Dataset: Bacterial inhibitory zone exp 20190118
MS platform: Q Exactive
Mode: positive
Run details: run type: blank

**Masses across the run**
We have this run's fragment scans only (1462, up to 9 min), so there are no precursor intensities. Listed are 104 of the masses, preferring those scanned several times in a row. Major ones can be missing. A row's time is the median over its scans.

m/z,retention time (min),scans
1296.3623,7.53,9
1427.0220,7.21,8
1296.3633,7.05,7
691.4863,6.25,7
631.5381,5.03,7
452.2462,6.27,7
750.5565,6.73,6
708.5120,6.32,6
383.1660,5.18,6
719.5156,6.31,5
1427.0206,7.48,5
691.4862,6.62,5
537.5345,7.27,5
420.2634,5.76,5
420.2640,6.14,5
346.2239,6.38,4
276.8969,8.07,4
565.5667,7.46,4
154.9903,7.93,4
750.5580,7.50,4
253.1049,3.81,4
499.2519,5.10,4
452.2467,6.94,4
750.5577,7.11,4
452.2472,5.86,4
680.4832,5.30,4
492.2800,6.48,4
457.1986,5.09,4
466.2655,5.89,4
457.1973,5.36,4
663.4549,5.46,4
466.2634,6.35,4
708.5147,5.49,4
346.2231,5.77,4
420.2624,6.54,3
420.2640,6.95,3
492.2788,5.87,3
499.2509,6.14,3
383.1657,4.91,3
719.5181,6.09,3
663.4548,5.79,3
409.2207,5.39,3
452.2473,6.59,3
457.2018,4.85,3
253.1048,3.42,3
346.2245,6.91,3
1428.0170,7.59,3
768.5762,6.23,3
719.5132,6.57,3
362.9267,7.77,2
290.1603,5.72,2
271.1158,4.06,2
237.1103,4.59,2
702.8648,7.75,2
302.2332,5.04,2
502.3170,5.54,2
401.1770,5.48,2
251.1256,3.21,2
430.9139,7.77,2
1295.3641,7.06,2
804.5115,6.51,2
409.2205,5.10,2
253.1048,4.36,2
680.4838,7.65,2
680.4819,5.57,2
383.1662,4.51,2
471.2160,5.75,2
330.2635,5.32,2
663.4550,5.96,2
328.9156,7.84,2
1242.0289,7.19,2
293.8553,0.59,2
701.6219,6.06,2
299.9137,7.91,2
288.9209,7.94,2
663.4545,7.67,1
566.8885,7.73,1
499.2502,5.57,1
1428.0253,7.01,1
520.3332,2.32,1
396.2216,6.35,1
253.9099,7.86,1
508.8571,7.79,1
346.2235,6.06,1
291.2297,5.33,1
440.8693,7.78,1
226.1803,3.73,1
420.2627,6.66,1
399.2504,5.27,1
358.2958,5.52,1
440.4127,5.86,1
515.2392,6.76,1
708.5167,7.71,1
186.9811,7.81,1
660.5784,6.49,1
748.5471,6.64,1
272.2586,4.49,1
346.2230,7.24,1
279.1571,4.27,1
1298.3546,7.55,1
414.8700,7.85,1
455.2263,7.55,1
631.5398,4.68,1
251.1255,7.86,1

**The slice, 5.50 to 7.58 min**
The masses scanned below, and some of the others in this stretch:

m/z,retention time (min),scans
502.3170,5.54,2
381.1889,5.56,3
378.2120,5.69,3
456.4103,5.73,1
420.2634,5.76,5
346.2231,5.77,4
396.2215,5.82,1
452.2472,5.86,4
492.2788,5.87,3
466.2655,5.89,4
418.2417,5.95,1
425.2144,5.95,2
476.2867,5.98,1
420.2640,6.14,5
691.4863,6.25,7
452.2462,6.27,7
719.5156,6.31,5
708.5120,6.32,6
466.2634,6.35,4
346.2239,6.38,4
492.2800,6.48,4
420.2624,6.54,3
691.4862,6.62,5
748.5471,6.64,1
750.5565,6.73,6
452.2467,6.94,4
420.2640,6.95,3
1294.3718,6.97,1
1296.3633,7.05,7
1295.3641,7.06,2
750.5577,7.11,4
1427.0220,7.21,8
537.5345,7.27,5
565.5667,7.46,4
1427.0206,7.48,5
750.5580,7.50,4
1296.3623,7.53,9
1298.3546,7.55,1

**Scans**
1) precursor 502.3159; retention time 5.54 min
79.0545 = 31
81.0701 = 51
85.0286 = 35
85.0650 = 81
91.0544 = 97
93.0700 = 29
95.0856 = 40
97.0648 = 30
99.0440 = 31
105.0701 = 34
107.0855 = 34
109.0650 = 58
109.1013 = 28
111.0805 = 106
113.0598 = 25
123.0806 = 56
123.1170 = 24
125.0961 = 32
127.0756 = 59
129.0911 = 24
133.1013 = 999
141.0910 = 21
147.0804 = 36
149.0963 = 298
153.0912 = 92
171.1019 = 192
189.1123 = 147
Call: [M+NH4]+ of C29H40O6, probably CCCc1ccc(C2OC(C(O)CO)C3OC(c4ccc(CCC)cc4)OC(CCC)C3O2)cc1. Likely class: Benzene and substituted derivatives.
Candidates for C29H40O6 [M+NH4]+, with the chance of each:
0.79 CCCc1ccc(C2OC(C(O)CO)C3OC(c4ccc(CCC)cc4)OC(CCC)C3O2)cc1
0.21 other
Assigned peaks:
81.0701 C6H9+
85.0650 C5H9O+
91.0544 C7H7+ benzyl/tropylium
95.0856 C7H11+
109.0650 C7H9O+
111.0805 C7H11O+
127.0756 C7H11O2+
133.1013 C10H13+
149.0963 C10H13O+
153.0912 C9H13O2+
171.1019 C9H15O3+
189.1123 C9H17O4+

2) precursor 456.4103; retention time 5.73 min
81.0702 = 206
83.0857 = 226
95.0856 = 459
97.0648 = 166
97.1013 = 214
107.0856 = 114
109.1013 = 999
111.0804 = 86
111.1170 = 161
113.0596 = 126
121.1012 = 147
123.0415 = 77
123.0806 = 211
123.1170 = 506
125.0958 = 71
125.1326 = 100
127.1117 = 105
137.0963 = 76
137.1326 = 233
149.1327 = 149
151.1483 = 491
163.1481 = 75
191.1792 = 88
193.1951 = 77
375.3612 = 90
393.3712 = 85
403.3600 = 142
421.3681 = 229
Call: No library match. No confident formula. Low-mass fragments fit 163.1481 C12H19+, 151.1483 C11H19+, 149.1327 C11H17+, 137.1326 C10H17+, 137.0963 C9H13O+, 125.1326 C9H17+, 123.1170 C9H15+, 121.1012 C9H13+, 111.1170 C8H15+, 109.1013 C8H13+, 107.0856 C8H11+, 97.1013 C7H13+, 95.0856 C7H11+, 83.0857 C6H11+, 81.0702 C6H9+.

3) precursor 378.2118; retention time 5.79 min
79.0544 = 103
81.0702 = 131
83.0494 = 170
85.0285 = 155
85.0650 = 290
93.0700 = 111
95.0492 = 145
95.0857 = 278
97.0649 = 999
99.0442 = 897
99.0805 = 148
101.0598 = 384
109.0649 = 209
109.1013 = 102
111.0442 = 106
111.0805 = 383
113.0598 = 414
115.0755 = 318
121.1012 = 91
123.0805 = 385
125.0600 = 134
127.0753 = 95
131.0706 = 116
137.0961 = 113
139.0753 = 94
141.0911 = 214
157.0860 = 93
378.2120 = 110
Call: Tentative composition C17H32NO8+.
Assigned peaks:
79.0544 C6H7+
81.0702 C6H9+
83.0494 C5H7O+
85.0285 C4H5O2+
85.0650 C5H9O+
93.0700 C7H9+
95.0492 C6H7O+
95.0857 C7H11+
97.0649 C6H9O+
99.0442 C5H7O2+
99.0805 C6H11O+
101.0598 C5H9O2+
109.0649 C7H9O+
109.1013 C8H13+
111.0442 C6H7O2+
111.0805 C7H11O+
113.0598 C6H9O2+
115.0755 C6H11O2+
121.1012 C9H13+
125.0600 C7H9O2+
127.0753 C7H11O2+
131.0706 C6H11O3+
137.0961 C9H13O+
139.0753 C8H11O2+
141.0911 C8H13O2+
157.0860 C8H13O3+
378.2120 precursor

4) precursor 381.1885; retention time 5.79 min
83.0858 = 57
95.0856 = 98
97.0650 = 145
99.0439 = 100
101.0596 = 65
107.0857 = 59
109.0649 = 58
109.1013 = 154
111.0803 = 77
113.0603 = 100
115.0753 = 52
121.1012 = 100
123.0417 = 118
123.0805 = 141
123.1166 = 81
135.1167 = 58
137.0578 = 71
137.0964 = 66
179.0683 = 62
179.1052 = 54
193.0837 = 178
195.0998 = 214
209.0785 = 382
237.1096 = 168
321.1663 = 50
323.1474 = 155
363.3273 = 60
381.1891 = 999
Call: Likely formula C18H30O7 ([M+Na]+, ion C18H30NaO7+).
Assigned peaks:
83.0858 C6H11+
95.0856 C7H11+
97.0650 C6H9O+
99.0439 C5H7O2+
101.0596 C5H9O2+
107.0857 C8H11+
109.0649 C7H9O+
109.1013 C8H13+
111.0803 C7H11O+
113.0603 C6H9O2+
115.0753 C6H11O2+
121.1012 C9H13+
123.1166 C9H15+
135.1167 C10H15+
137.0578 C6H10NaO2+
137.0964 C9H13O+
179.0683 C8H12NaO3+
179.1052 C9H16NaO2+
193.0837 C9H14NaO3+
195.0998 C9H16NaO3+
209.0785 C9H14NaO4+
237.1096 C11H18NaO4+
321.1663 C16H26NaO5+
381.1891 precursor

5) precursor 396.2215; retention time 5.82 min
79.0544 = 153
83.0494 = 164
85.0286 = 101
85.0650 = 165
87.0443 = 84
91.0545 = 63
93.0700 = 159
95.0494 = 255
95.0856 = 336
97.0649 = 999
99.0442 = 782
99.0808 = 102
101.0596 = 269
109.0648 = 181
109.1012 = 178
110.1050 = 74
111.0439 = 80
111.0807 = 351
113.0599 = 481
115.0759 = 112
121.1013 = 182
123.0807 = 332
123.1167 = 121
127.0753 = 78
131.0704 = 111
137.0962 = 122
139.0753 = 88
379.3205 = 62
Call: Tentative composition C17H34NO9+. This ion alone may not settle the call.
Assigned peaks:
79.0544 C6H7+
83.0494 C5H7O+
85.0286 C4H5O2+
85.0650 C5H9O+
87.0443 C4H7O2+
91.0545 C7H7+
93.0700 C7H9+
95.0494 C6H7O+
95.0856 C7H11+
97.0649 C6H9O+
99.0442 C5H7O2+
99.0808 C6H11O+
101.0596 C5H9O2+
109.0648 C7H9O+
109.1012 C8H13+
111.0439 C6H7O2+
111.0807 C7H11O+
113.0599 C6H9O2+
115.0759 C6H11O2+
121.1013 C9H13+
123.1167 C9H15+
127.0753 C7H11O2+
131.0704 C6H11O3+
137.0962 C9H13O+
139.0753 C8H11O2+

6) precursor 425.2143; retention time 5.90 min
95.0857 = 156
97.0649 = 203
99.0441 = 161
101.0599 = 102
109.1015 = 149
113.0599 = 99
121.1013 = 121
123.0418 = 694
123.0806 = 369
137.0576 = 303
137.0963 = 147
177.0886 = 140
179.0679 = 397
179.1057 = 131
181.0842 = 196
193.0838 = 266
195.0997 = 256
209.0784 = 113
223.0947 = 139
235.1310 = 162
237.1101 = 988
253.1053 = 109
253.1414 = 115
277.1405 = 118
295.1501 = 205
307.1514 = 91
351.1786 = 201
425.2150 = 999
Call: Likely formula C20H34O8 ([M+Na]+, ion C20H34NaO8+).
Assigned peaks:
95.0857 C7H11+
97.0649 C6H9O+
99.0441 C5H7O2+
101.0599 C5H9O2+
109.1015 C8H13+
113.0599 C6H9O2+
121.1013 C9H13+
137.0576 C6H10NaO2+
137.0963 C9H13O+
177.0886 C9H14NaO2+
179.0679 C8H12NaO3+
181.0842 C8H14NaO3+
193.0838 C9H14NaO3+
195.0997 C9H16NaO3+
209.0784 C9H14NaO4+
223.0947 C10H16NaO4+
235.1310 C12H20NaO3+
237.1101 C11H18NaO4+
253.1053 C11H18NaO5+
253.1414 C12H22NaO4+
277.1405 C14H22NaO4+
295.1501 C14H24NaO5+
307.1514 C15H24NaO5+
425.2150 precursor

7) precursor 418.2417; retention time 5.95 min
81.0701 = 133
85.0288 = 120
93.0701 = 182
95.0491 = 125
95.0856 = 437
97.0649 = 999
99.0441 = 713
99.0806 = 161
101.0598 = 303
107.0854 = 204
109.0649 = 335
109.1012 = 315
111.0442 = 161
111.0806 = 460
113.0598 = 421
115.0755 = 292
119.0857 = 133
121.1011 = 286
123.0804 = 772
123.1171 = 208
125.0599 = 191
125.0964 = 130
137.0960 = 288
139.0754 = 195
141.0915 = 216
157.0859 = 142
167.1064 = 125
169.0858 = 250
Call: Tentative composition C20H36NO8+.
Assigned peaks:
81.0701 C6H9+
85.0288 C4H5O2+
93.0701 C7H9+
95.0491 C6H7O+
95.0856 C7H11+
97.0649 C6H9O+
99.0441 C5H7O2+
99.0806 C6H11O+
101.0598 C5H9O2+
107.0854 C8H11+
109.0649 C7H9O+
109.1012 C8H13+
111.0442 C6H7O2+
111.0806 C7H11O+
113.0598 C6H9O2+
115.0755 C6H11O2+
119.0857 C9H11+
121.1011 C9H13+
123.1171 C9H15+
125.0599 C7H9O2+
125.0964 C8H13O+
137.0960 C9H13O+
139.0754 C8H11O2+
141.0915 C8H13O2+
157.0859 C8H13O3+
167.1064 C10H15O2+
169.0858 C9H13O3+

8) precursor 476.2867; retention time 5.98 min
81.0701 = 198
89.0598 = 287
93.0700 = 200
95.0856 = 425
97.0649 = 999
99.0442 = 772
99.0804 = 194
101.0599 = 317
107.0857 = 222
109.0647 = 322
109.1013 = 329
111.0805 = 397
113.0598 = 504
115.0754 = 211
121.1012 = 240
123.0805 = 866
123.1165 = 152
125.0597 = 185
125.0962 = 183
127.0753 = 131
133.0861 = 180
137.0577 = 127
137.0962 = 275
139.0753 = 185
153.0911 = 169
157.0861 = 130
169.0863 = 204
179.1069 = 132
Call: Tentative composition C23H42NO9+.
Assigned peaks:
81.0701 C6H9+
89.0598 C4H9O2+
93.0700 C7H9+
95.0856 C7H11+
97.0649 C6H9O+
99.0442 C5H7O2+
99.0804 C6H11O+
101.0599 C5H9O2+
107.0857 C8H11+
109.0647 C7H9O+
109.1013 C8H13+
111.0805 C7H11O+
113.0598 C6H9O2+
115.0754 C6H11O2+
121.1012 C9H13+
123.1165 C9H15+
125.0597 C7H9O2+
125.0962 C8H13O+
127.0753 C7H11O2+
133.0861 C6H13O3+
137.0962 C9H13O+
139.0753 C8H11O2+
153.0911 C9H13O2+
157.0861 C8H13O3+
169.0863 C9H13O3+
179.1069 C11H15O2+

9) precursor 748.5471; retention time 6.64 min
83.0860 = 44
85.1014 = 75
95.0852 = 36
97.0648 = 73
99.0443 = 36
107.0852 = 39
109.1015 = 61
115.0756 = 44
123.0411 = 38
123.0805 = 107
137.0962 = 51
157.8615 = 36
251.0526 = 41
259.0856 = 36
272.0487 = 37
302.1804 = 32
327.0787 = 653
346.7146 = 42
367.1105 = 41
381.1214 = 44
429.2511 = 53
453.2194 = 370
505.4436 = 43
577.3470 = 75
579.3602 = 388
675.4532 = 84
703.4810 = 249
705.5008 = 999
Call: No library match. No confident formula. Low-mass fragments fit 137.0962 C9H13O+, 109.1015 C8H13+, 85.1014 C6H13+.

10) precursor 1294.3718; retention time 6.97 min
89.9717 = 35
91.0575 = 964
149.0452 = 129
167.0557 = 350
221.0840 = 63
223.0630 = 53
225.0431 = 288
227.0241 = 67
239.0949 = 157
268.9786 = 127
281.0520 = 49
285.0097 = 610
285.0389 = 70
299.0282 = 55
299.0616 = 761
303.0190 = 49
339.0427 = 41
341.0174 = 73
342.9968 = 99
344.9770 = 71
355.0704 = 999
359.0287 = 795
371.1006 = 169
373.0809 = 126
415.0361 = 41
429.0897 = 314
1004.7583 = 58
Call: Reads as siloxane background ion.

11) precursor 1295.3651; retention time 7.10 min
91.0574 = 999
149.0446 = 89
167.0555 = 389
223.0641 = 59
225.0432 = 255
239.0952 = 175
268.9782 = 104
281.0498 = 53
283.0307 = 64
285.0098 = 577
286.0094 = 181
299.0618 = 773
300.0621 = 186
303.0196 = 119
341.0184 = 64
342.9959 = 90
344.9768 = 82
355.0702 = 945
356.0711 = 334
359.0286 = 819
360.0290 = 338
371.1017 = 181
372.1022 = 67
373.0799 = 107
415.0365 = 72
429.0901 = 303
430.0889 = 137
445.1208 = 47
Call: Reads as siloxane background ion.

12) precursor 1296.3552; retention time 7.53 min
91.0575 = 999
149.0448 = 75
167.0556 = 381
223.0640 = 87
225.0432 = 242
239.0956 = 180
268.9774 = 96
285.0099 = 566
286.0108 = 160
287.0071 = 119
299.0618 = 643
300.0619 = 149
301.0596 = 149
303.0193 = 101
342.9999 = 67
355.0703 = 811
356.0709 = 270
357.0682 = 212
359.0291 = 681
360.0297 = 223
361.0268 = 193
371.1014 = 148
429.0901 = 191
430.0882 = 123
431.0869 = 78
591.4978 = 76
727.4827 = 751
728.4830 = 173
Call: Reads as siloxane background ion.

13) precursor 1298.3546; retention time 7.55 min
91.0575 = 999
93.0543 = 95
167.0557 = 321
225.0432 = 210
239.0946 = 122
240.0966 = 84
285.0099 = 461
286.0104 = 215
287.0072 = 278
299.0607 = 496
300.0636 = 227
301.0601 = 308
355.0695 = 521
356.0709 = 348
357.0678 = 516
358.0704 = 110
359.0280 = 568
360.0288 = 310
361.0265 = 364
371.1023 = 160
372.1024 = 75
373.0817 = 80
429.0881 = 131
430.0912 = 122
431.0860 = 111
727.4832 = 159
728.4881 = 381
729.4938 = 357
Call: Reads as siloxane background ion.

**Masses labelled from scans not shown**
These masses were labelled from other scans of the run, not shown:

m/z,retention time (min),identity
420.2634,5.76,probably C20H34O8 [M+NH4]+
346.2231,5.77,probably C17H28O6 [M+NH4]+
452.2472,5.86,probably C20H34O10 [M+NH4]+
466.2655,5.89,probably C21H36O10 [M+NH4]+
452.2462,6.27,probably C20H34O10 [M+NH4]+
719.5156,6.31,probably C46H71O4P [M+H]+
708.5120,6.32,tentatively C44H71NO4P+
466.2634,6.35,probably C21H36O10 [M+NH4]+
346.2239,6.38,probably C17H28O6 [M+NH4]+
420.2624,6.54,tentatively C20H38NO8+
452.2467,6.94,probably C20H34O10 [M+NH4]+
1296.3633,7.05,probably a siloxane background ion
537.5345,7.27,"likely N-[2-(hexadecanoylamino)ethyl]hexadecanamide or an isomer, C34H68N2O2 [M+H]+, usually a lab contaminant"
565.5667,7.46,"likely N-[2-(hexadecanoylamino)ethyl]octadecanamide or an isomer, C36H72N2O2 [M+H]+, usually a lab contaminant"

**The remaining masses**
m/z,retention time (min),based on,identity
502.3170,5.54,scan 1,"likely CCCc1ccc(C2OC(C(O)CO)C3OC(c4ccc(CCC)cc4)OC(CCC)C3O2)cc1, C29H40O6 [M+NH4]+"
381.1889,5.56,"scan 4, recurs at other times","probably C18H30O7 [M+Na]+ (perhaps background, or a peak's tail)"
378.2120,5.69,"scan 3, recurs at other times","tentatively C17H32NO8+ (perhaps background, or a peak's tail)"
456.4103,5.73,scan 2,unlabelled
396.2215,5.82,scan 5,tentatively C17H34NO9+
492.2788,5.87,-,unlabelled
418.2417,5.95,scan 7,tentatively C20H36NO8+
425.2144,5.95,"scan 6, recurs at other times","probably C20H34O8 [M+Na]+ (perhaps background, or a peak's tail)"
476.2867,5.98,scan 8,tentatively C23H42NO9+
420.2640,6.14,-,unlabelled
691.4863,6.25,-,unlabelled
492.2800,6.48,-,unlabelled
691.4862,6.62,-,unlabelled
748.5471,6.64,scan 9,unlabelled
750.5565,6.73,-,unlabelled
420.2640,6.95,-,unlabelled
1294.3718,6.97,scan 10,probably a siloxane background ion
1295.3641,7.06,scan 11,probably a siloxane background ion
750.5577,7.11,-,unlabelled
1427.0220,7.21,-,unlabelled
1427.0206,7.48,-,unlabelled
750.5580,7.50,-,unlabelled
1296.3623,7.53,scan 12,probably a siloxane background ion
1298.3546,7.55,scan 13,probably a siloxane background ion